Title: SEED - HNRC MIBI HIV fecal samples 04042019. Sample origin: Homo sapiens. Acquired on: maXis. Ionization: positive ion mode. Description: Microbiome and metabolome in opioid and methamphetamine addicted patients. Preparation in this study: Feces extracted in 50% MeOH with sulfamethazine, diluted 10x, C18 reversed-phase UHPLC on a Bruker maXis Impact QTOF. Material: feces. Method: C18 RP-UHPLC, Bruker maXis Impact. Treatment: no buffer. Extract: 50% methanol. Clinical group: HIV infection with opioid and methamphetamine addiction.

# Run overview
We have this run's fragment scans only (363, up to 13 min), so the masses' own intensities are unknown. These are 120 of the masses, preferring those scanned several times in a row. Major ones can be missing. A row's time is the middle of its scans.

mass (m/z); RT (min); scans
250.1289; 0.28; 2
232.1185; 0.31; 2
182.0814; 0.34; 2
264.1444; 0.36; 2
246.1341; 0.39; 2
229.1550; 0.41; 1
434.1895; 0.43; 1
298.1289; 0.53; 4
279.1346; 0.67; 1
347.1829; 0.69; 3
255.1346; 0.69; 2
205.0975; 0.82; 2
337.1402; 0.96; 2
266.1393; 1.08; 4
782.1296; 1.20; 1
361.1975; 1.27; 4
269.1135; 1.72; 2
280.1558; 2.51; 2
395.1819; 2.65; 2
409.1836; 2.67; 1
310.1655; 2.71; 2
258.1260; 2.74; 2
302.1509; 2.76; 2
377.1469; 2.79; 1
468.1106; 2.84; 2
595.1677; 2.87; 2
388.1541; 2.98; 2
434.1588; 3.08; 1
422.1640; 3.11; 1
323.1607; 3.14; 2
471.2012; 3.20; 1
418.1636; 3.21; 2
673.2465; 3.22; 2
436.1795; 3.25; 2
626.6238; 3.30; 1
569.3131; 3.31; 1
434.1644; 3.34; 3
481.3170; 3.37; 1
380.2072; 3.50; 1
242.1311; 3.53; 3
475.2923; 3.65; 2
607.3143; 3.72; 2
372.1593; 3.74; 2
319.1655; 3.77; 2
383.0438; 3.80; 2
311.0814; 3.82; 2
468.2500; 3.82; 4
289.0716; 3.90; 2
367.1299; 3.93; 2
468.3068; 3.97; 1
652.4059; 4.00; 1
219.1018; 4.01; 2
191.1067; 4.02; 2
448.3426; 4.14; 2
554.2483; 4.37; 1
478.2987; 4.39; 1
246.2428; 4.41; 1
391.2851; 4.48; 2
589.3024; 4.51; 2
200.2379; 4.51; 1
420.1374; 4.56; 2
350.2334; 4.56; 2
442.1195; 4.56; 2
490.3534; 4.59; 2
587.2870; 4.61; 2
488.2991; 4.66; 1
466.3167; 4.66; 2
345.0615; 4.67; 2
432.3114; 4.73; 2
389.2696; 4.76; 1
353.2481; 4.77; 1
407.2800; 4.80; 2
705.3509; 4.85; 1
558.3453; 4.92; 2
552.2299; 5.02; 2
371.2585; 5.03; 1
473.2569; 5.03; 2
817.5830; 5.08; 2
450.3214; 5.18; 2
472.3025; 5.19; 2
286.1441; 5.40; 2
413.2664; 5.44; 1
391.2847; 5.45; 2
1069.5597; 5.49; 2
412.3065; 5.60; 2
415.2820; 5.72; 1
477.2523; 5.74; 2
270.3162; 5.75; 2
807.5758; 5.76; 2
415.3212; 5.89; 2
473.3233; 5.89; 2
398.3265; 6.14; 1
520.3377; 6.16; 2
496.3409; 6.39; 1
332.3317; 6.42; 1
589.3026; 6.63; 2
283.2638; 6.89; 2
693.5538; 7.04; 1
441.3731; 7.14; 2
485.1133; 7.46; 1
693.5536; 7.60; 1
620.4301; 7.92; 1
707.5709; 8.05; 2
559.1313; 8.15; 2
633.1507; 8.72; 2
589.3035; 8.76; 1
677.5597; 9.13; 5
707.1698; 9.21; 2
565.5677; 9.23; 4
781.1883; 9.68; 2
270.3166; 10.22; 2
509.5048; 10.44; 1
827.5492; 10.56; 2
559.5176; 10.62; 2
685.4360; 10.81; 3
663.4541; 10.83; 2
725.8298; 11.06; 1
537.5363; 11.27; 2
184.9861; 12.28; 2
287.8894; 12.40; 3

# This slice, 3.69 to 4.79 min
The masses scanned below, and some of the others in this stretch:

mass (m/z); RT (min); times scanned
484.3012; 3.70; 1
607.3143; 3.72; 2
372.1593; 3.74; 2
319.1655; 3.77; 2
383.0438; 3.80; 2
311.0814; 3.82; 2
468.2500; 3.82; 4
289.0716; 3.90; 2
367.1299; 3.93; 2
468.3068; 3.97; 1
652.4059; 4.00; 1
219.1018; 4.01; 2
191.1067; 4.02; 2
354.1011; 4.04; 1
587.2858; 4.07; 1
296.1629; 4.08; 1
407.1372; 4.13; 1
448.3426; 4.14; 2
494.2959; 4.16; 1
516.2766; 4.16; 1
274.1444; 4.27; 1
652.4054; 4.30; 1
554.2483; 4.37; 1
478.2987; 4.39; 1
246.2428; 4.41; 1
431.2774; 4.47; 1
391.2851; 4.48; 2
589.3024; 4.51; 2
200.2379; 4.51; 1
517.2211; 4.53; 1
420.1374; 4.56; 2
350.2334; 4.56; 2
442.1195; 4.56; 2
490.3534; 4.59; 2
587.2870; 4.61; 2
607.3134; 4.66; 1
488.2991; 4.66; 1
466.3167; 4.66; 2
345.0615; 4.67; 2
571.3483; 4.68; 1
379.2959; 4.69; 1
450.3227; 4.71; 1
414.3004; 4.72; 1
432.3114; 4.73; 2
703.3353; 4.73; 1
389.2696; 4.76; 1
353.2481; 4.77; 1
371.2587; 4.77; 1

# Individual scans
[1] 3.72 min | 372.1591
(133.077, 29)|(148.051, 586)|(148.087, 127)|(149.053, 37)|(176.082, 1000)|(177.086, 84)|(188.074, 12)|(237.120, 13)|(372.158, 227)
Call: Neutral formula C19H22ClN5O ([M+H]+); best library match Trazodone, SMILES O=c1n(CCCN2CCN(c3cccc(Cl)c3)CC2)nc2ccccn12. Belongs to Organoheterocyclic compounds / Diazinanes.
Fragment ions:
  372.158 = C19H23ClN5O+ (precursor)
  176.082 = C9H10N3O+ (piece *CCCn1nc2ccccn2c1=O)
  148.087 = C8H10N3+
  148.051 = C7H6N3O+ (piece *Cn1nc2ccccn2c1=O)
  133.077 = C8H9N2+

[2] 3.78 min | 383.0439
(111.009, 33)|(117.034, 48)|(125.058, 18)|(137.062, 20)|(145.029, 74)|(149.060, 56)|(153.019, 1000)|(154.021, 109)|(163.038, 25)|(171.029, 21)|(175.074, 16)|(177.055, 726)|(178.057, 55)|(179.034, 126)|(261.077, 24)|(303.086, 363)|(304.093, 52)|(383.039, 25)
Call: Likely formula C16H14O9S ([M+H]+, ion C16H15O9S+). Estimated probability 1.00. Class: Flavonoids.
Fragment ions:
  383.039 = C16H15O9S+ (precursor)
  303.086 = C16H15O6+
  179.034 = C9H7O4+
  177.055 = C10H9O3+
  153.019 = C7H5O4+
  149.060 = C9H9O2+
  145.029 = C9H5O2+
  117.034 = C8H5O+
Possible structures for C16H14O9S [M+H]+ (probability):
  Hesperetin 7-sulfate, COc1ccc(C2CC(=O)c3c(O)cc(OS(=O)(=O)O)cc3O2)cc1O (9%)
  COc1cc(C2CC(=O)c3c(O)cc(OS(=O)(=O)O)cc3O2)ccc1O (4%)
  something else (87%)

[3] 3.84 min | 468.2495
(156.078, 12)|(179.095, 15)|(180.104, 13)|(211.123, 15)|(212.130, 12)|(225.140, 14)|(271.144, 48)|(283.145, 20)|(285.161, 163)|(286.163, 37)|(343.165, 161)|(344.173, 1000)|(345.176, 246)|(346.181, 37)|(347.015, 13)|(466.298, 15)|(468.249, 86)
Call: Tentative composition C26H34N3O5+. This scan alone may not settle the call. Estimated probability 0.76.
Fragment ions:
  468.249 = C26H34N3O5+ (precursor)
  344.173 = C19H24N2O4+•
  343.165 = C19H23N2O4+
  285.161 = C17H21N2O2+
  271.144 = C16H19N2O2+

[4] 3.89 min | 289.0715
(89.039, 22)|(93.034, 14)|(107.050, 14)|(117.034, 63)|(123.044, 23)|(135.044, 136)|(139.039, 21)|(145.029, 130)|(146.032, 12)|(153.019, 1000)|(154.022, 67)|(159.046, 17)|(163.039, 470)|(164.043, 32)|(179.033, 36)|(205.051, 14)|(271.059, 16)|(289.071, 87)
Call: Eriodictyol, C15H12O6, [M+H]+, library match (level 2). SMILES O=C1CC(c2ccc(O)c(O)c2)Oc2cc(O)cc(O)c21 Ambiguous: O=C1c2cc(O)cc(O)c2OCC1c1ccc(O)c(O)c1 fits too. Class: Phenylpropanoids and polyketides / Flavonoids.
Fragment ions:
  289.071 = C15H13O6+ (precursor)
  205.051 = C11H9O4+
  163.039 = C9H7O3+
  153.019 = C7H5O4+
  145.029 = C9H5O2+
  139.039 = C7H7O3+
  135.044 = C8H7O2+
  123.044 = C7H7O2+
  117.034 = C8H5O+
  107.050 = C7H7O+
  93.034 = C6H5O+
  89.039 = C7H5+

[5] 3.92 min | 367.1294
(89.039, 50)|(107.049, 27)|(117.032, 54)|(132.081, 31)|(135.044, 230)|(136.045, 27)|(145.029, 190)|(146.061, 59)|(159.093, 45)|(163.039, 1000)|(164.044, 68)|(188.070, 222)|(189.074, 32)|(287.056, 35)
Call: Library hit: N-Caffeoyltryptophan; C20H18N2O5; [M+H]+; O=C(C=Cc1ccc(O)c(O)c1)NC(Cc1c[nH]c2ccccc12)C(=O)O. Belongs to Organic acids and derivatives / Carboxylic acids and derivatives.
Fragment ions:
  188.070 = C11H10NO2+ (piece *C(Cc1c[nH]c2ccccc12)C(=O)O)
  163.039 = C9H7O3+ caffeoyl acylium
  159.093 = C10H11N2+ tryptophan immonium
  146.061 = C9H8NO+
  145.029 = C9H5O2+
  135.044 = C8H7O2+ (piece *C=Cc1ccc(O)c(O)c1)
  132.081 = C9H10N+ (piece *Cc1c[nH]c2ccccc12)
  107.049 = C7H7O+
  89.039 = C7H5+

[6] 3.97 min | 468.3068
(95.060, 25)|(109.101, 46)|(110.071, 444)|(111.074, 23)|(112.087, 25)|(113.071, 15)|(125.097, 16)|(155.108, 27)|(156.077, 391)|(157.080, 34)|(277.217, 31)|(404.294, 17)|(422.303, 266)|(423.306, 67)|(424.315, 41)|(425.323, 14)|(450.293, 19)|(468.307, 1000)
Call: Likely formula C24H41N3O6 ([M+H]+, ion C24H42N3O6+). Estimated probability 0.94.
Fragment ions:
  468.307 = C24H42N3O6+ (precursor)
  422.303 = C23H40N3O4+
  277.217 = C18H29O2+
  156.077 = C6H10N3O2+
  155.108 = C9H15O2+
  112.087 = C5H10N3+
  110.071 = C5H8N3+
  109.101 = C8H13+
  95.060 = C5H7N2+

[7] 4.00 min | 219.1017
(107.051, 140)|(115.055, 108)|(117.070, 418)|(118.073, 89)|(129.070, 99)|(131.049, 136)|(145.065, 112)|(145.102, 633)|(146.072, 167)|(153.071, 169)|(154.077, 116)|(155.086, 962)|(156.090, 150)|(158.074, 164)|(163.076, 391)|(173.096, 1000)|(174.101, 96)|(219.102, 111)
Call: Likely formula C13H14O3 ([M+H]+, ion C13H15O3+). Estimated probability 0.99.
Fragment ions:
  219.102 = C13H15O3+ (precursor)
  173.096 = C12H13O+
  163.076 = C10H11O2+
  155.086 = C12H11+
  154.077 = C12H10+•
  153.071 = C12H9+
  146.072 = C10H10O+•
  145.102 = C11H13+
  145.065 = C10H9O+
  131.049 = C9H7O+
  129.070 = C10H9+
  117.070 = C9H9+
  115.055 = C9H7+
Possible structures for C13H14O3 [M+H]+ (probability):
  2-(2-methyl-3-oxo-1,2-dihydroinden-5-yl)propanoic acid, CC1Cc2ccc(C(C)C(=O)O)cc2C1=O (13%)
  something else (87%)

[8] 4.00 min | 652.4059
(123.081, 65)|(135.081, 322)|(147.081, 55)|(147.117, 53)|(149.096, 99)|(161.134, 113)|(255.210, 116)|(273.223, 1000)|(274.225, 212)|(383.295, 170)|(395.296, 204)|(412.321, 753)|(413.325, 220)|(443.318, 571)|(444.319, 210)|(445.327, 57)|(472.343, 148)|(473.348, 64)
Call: Tentative composition C35H58NO10+. Estimated probability 0.59.
Fragment ions:
  472.343 = C29H46NO4+
  443.318 = C28H43O4+
  412.321 = C27H42NO2+
  395.296 = C27H39O2+
  383.295 = C26H39O2+
  273.223 = C19H29O+
  255.210 = C19H27+
  149.096 = C10H13O+
  147.117 = C11H15+
  147.081 = C10H11O+
  135.081 = C9H11O+
  123.081 = C8H11O+

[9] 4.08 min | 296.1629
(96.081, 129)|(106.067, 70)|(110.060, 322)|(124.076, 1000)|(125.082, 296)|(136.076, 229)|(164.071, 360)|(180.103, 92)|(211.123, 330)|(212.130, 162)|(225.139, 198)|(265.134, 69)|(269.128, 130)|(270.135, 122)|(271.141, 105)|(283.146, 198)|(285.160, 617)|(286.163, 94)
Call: Low-mass fragments fit 136.076 C8H10NO+, 125.082 C5H9N4+, 124.076 C7H10NO+, 110.060 C6H8NO+, 96.081 C6H10N+. Commonly read as 136.076 (tyrosine immonium), though other structures fit.

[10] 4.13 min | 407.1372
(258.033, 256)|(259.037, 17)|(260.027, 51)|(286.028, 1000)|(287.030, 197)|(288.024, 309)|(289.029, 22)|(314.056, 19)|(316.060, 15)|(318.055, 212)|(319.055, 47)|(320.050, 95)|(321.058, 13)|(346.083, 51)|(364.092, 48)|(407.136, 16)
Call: Best structure, with high confidence: Amlodipine metabolite M9, CCOC(=O)c1c(COCCN)nc(C)c(C(=O)OC)c1-c1ccccc1Cl (C20H23ClN2O5, [M+H]+). Some main peaks are unassigned, so the spectrum may be mixed.

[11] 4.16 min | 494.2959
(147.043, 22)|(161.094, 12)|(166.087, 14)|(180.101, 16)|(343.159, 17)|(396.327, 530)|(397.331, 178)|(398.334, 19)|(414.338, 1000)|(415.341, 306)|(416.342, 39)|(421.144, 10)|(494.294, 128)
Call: Likely formula C27H43NO5S ([M+H]+, ion C27H44NO5S+). Estimated probability 0.81.
Fragment ions:
  494.294 = C27H44NO5S+ (precursor)
  414.338 = C27H44NO2+
  396.327 = C27H42NO+

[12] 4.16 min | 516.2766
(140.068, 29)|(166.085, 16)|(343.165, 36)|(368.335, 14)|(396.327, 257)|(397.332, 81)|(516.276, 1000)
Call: Appears at about the same time as scan 11, and the two masses fit one molecule, C27H43NO5S, as [M+H]+ there and [M+Na]+ here. The ion is then C27H43NNaO5S+.

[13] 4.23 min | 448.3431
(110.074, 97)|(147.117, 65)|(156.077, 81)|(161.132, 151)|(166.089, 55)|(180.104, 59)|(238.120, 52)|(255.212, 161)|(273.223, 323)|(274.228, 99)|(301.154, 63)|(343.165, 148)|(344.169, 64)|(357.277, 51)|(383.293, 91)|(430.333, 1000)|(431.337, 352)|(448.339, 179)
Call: The ion is C27H46NO4+. Estimated probability 0.98. Class: Steroids and steroid derivatives. This scan alone may not settle the call.
Fragment ions:
  448.339 = C27H46NO4+ (precursor)
  430.333 = C27H44NO3+
  255.212 = C19H27+
  161.132 = C12H17+
  147.117 = C11H15+

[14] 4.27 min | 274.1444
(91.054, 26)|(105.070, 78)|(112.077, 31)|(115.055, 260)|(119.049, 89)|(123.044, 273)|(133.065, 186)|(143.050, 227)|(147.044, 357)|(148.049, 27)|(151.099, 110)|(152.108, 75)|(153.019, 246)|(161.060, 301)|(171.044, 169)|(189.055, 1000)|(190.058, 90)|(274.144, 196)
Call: [M+H]+ of C16H19NO3; best candidate, uncertain: O=C(C=CC=Cc1ccc(O)c(O)c1)N1CCCCC1. Estimated probability 0.65.
Fragment ions:
  274.144 = C16H20NO3+ (precursor)
  189.055 = C11H9O3+
  171.044 = C11H7O2+
  161.060 = C10H9O2+
  151.099 = C9H13NO+•
  147.044 = C9H7O2+
  143.050 = C10H7O+
  133.065 = C9H9O+
  123.044 = C7H7O2+
  119.049 = C8H7O+
  115.055 = C9H7+
  105.070 = C8H9+
Possible structures for C16H19NO3 [M+H]+ (probability):
  O=C(C=CC=Cc1ccc(O)c(O)c1)N1CCCCC1 (65%)
  O=C(C=CC=Cc1cccc(O)c1O)N1CCCCC1 (in silico) (3%)
  something else (32%)

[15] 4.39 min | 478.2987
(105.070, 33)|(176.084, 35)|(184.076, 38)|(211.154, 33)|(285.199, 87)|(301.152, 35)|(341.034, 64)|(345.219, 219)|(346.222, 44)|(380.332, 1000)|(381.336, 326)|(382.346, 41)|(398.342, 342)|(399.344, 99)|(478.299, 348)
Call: Tentative composition C27H44NO4S+. Estimated probability 0.63. Class: Steroids and steroid derivatives.
Fragment ions:
  478.299 = C27H44NO4S+ (precursor)
  398.342 = C27H44NO+
  382.346 = C27H44N+
  380.332 = C27H42N+

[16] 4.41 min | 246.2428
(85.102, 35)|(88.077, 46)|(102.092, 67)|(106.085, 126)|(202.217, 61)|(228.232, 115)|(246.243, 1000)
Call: The ion is C14H32NO2+. This scan alone may not settle the call. Estimated probability 0.96.
Fragment ions:
  246.243 = C14H32NO2+ (precursor)
  228.232 = C14H30NO+
  202.217 = C12H28NO+
  85.102 = C6H13+

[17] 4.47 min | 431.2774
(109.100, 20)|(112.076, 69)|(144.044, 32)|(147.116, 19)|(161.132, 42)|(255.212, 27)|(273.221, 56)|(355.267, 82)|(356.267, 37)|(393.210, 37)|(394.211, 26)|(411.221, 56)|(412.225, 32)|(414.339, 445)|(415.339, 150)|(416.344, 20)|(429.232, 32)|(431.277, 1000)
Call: The ion is C24H40NaO5+. This scan alone may not settle the call.

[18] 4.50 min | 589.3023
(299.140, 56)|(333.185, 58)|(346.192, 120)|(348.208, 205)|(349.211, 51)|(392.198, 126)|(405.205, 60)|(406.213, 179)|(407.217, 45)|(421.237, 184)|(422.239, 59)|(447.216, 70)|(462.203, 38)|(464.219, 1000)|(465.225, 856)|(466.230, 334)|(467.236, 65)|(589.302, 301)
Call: Likely formula C33H40N4O6 ([M+H]+, ion C33H41N4O6+). Estimated probability 0.87. Class: Tetrapyrroles and derivatives.
Fragment ions:
  589.302 = C33H41N4O6+ (precursor)
  465.225 = C26H31N3O5+•
  464.219 = C26H30N3O5+
  406.213 = C24H28N3O3+
  392.198 = C23H26N3O3+
  348.208 = C22H26N3O+
  346.192 = C22H24N3O+
  333.185 = C23H25O2+
  299.140 = C17H19N2O3+
Possible structures for C33H40N4O6 [M+H]+ (probability):
  CC=C1C(=CC2=NC(=Cc3[nH]c(CC4NC(=O)C(CC)=C4C)c(C)c3CCC(=O)O)C(CCC(=O)O)=C2C)NC(=O)C1C (in silico) (13%)
  something else (87%)

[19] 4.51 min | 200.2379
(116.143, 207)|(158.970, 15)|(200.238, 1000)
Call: Tentative composition C13H30N+. Estimated probability 0.74. Class: Organonitrogen compounds.
Fragment ions:
  200.238 = C13H30N+ (precursor)
  116.143 = C7H18N+

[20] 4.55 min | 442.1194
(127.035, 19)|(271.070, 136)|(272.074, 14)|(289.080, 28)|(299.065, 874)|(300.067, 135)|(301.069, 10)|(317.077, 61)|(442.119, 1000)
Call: [M+Na]+ of C20H19F2N3O5, probably Dolutegravir, CC1CCOC2Cn3cc(C(=O)NCc4ccc(F)cc4F)c(=O)c(O)c3C(=O)N12. Estimated probability 0.87. Class: Pyridines and derivatives.
Possible structures for C20H19F2N3O5 [M+Na]+ (probability):
  Dolutegravir, CC1CCOC2Cn3cc(C(=O)NCc4ccc(F)cc4F)c(=O)c(O)c3C(=O)N12 (87%)
  something else (13%)

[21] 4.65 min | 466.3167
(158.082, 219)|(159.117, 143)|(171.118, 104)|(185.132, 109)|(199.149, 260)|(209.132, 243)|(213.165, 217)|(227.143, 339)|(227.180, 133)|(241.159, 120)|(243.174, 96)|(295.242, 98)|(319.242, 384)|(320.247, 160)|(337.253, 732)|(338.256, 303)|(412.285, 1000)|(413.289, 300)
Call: [M+H]+ of C26H43NO6. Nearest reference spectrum glycocholic acid, CC(CCC(=O)NCC(=O)O)C1CCC2C3C(O)CC4CC(O)CCC4(C)C3CC(O)C12C; the fit is partial, so an isomer is as likely. Belongs to Lipids and lipid-like molecules > Steroids and steroid derivatives.
Fragment ions:
  412.285 = C26H38NO3+
  337.253 = C24H33O+
  319.242 = C24H31+
  243.174 = C17H23O+
  241.159 = C17H21O+
  227.143 = C16H19O+
  213.165 = C16H21+
  199.149 = C15H19+
  185.132 = C14H17+
  171.118 = C13H15+
  159.117 = C12H15+
  158.082 = C7H12NO3+

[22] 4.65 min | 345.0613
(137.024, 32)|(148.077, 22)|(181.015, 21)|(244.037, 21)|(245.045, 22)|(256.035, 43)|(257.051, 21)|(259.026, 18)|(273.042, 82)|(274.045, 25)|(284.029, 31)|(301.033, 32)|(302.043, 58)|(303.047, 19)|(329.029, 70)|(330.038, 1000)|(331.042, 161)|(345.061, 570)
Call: Likely formula C17H12O8 ([M+H]+, ion C17H13O8+). Estimated probability 0.90. Class: Flavonoids. This scan alone may not settle the call.
Fragment ions:
  345.061 = C17H13O8+ (precursor)
  330.038 = C16H10O8+•
  329.029 = C16H9O8+

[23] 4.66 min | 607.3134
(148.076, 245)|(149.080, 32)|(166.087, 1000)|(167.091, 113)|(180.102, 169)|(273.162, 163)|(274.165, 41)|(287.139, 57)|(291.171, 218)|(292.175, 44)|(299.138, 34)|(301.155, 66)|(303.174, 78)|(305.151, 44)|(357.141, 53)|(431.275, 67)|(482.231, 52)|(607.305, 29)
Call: Likely formula C33H42N4O7 ([M+H]+, ion C33H43N4O7+). Estimated probability 0.71. Class: Tetrapyrroles and derivatives.
Fragment ions:
  357.141 = C14H21N4O7+
  305.151 = C16H21N2O4+
  301.155 = C17H21N2O3+
  291.171 = C16H23N2O3+
  287.139 = C16H19N2O3+
  180.102 = C10H14NO2+
  166.087 = C9H12NO2+
  148.076 = C9H10NO+

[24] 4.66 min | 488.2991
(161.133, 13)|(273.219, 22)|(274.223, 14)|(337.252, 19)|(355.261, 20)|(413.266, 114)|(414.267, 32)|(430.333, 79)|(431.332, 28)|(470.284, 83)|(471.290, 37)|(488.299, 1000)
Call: Comes out with scan 21, and the two masses fit one molecule, C26H43NO6, as [M+H]+ there and [M+Na]+ here. The ion is then C26H43NNaO6+.

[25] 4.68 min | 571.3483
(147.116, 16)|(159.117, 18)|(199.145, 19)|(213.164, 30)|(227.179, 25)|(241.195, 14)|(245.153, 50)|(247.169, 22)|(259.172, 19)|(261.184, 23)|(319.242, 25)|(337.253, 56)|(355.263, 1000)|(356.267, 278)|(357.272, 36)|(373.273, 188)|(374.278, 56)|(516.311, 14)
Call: The ion is C30H51O10+. Some main peaks are unassigned, so the spectrum may be mixed.

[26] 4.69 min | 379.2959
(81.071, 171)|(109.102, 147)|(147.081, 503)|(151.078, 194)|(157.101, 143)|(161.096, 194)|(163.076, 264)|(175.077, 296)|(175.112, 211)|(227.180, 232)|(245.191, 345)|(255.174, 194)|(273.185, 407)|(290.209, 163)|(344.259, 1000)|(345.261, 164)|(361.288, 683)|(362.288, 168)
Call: Tentative composition C22H39N2O3+. Estimated probability 0.54.
Fragment ions:
  344.259 = C22H34NO2+
  245.191 = C17H25O+
  175.112 = C12H15O+
  175.077 = C11H11O2+
  163.076 = C10H11O2+
  161.096 = C11H13O+
  157.101 = C12H13+
  147.081 = C10H11O+
  109.102 = C8H13+

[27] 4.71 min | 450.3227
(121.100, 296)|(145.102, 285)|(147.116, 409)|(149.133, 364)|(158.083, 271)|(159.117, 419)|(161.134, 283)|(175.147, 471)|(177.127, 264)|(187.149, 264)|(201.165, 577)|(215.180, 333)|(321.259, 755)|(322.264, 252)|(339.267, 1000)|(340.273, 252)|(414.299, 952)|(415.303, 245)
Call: The ion is C26H44NO5+. Estimated probability 1.00. Class: Steroids and steroid derivatives.
Fragment ions:
  321.259 = C24H33+
  215.180 = C16H23+
  201.165 = C15H21+
  187.149 = C14H19+
  177.127 = C12H17O+
  159.117 = C12H15+
  149.133 = C11H17+
  147.116 = C11H15+
  145.102 = C11H13+

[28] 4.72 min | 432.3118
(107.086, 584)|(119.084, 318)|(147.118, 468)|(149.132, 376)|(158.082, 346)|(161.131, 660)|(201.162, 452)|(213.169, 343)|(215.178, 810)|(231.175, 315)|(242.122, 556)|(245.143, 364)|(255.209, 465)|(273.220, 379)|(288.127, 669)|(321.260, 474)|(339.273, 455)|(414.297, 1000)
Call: The ion is C26H42NO4+.

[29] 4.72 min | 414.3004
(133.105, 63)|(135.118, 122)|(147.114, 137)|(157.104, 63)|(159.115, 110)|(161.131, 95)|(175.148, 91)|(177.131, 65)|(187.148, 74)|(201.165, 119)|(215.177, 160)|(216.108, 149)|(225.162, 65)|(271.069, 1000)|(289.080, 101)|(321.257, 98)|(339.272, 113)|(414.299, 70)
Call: The ion is C26H40NO3+. Possibly formed in the source. Some main peaks are unassigned, so the spectrum may be mixed.

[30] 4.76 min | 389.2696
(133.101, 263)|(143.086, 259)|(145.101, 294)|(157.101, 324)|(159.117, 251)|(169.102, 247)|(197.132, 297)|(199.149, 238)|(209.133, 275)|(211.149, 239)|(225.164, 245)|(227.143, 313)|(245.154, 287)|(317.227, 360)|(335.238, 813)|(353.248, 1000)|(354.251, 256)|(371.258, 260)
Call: [M+H-H2O]+ of C24H38O5, probably 7-Ketodeoxycholic acid, CC(CCC(=O)O)C1CCC2C3C(=O)CC4CC(O)CCC4(C)C3CC(O)C12C. Estimated probability 0.74. Class: Steroids and steroid derivatives.
Fragment ions:
  371.258 = C24H35O3+
  353.248 = C24H33O2+
  335.238 = C24H31O+
  317.227 = C24H29+
  245.154 = C16H21O2+
  227.143 = C16H19O+
  225.164 = C17H21+
  211.149 = C16H19+
  209.133 = C16H17+
  199.149 = C15H19+
  197.132 = C15H17+
  169.102 = C13H13+
  159.117 = C12H15+
  157.101 = C12H13+
  145.101 = C11H13+
  143.086 = C11H11+
  133.101 = C10H13+
Possible structures (probability):
  7-Ketodeoxycholic acid, CC(CCC(=O)O)C1CCC2C3C(=O)CC4CC(O)CCC4(C)C3CC(O)C12C as [M+H-H2O]+ (74%)
  9(11),(5beta)-Cholenic acid-3alpha-ol-12-one, CC(CCC(=O)O)C1CCC2C3CCC4CC(O)CCC4(C)C3=CC(=O)C12C as [M+H]+ (4%)
  something else (22%)

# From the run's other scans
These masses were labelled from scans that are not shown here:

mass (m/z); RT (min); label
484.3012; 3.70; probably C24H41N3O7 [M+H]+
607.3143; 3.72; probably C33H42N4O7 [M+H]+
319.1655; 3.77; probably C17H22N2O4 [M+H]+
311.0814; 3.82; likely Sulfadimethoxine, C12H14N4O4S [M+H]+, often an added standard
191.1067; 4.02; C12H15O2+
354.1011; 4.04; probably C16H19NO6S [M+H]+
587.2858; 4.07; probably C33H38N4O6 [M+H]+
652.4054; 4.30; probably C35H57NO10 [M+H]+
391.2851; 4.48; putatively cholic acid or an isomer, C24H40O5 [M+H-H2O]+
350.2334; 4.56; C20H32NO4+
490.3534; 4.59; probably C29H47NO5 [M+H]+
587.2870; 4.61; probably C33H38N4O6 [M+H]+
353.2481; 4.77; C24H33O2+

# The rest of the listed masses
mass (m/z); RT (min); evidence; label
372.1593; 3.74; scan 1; putatively Trazodone, C19H22ClN5O [M+H]+
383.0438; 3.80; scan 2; probably C16H14O9S [M+H]+
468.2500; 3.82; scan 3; tentatively C26H34N3O5+
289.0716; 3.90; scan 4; putatively Eriodictyol or an isomer, C15H12O6 [M+H]+
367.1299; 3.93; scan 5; putatively N-Caffeoyltryptophan, C20H18N2O5 [M+H]+
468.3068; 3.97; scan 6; probably C24H41N3O6 [M+H]+
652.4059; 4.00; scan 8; tentatively C35H58NO10+
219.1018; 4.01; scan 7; probably C13H14O3 [M+H]+
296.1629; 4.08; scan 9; no label
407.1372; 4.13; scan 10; likely Amlodipine metabolite M9, C20H23ClN2O5 [M+H]+ (the spectrum may be mixed)
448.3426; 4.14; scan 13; probably C27H46NO4+
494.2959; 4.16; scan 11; probably C27H43NO5S [M+H]+
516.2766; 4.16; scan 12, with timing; probably [M+Na]+ of the molecule that gives 494.2959 (C27H43NO5S)
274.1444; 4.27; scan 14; tentatively O=C(C=CC=Cc1ccc(O)c(O)c1)N1CCCCC1, C16H19NO3 [M+H]+
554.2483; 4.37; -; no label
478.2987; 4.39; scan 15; tentatively C27H44NO4S+
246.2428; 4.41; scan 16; probably C14H32NO2+
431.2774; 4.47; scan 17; probably C24H40NaO5+
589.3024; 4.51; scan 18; probably C33H40N4O6 [M+H]+
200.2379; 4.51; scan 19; tentatively C13H30N+
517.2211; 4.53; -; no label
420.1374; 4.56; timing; probably [M+H]+ of the molecule that gives 442.1195 (likely Dolutegravir)
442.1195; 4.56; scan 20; likely Dolutegravir, C20H19F2N3O5 [M+Na]+
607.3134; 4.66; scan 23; probably C33H42N4O7 [M+H]+
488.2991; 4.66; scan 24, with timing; probably [M+Na]+ of the molecule that gives 466.3167 (tentatively glycocholic acid or an isomer)
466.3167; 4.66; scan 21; tentatively glycocholic acid or an isomer, C26H43NO6 [M+H]+
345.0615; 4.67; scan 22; probably C17H12O8 [M+H]+
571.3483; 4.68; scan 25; probably C30H51O10+ (the spectrum may be mixed)
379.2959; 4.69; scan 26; tentatively C22H39N2O3+
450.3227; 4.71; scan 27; C26H44NO5+
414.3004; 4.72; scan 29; probably C26H40NO3+ (the spectrum may be mixed)
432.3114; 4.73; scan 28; probably C26H42NO4+
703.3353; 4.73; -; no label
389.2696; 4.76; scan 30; likely 7-Ketodeoxycholic acid, C24H38O5 [M+H-H2O]+
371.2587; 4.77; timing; probably [M+H-2H2O]+ of the molecule that gives 389.2696 (likely 7-Ketodeoxycholic acid)

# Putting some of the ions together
- At 4.16 min, 2 masses probably come from one molecule, C27H43NO5S: 494.2959 [M+H]+ and 516.2766 [M+Na]+.
- At 4.56 min, 2 masses probably come from one molecule, likely Dolutegravir (C20H19F2N3O5): 442.1195 [M+Na]+ and 420.1374 [M+H]+.
- At 4.66 min, 2 masses probably come from one molecule, tentatively glycocholic acid or an isomer (C26H43NO6): 466.3167 [M+H]+ and 488.2991 [M+Na]+.
- At 4.76 min, 2 masses probably come from one molecule, likely 7-Ketodeoxycholic acid (C24H38O5): 389.2696 [M+H-H2O]+ and 371.2587 [M+H-2H2O]+.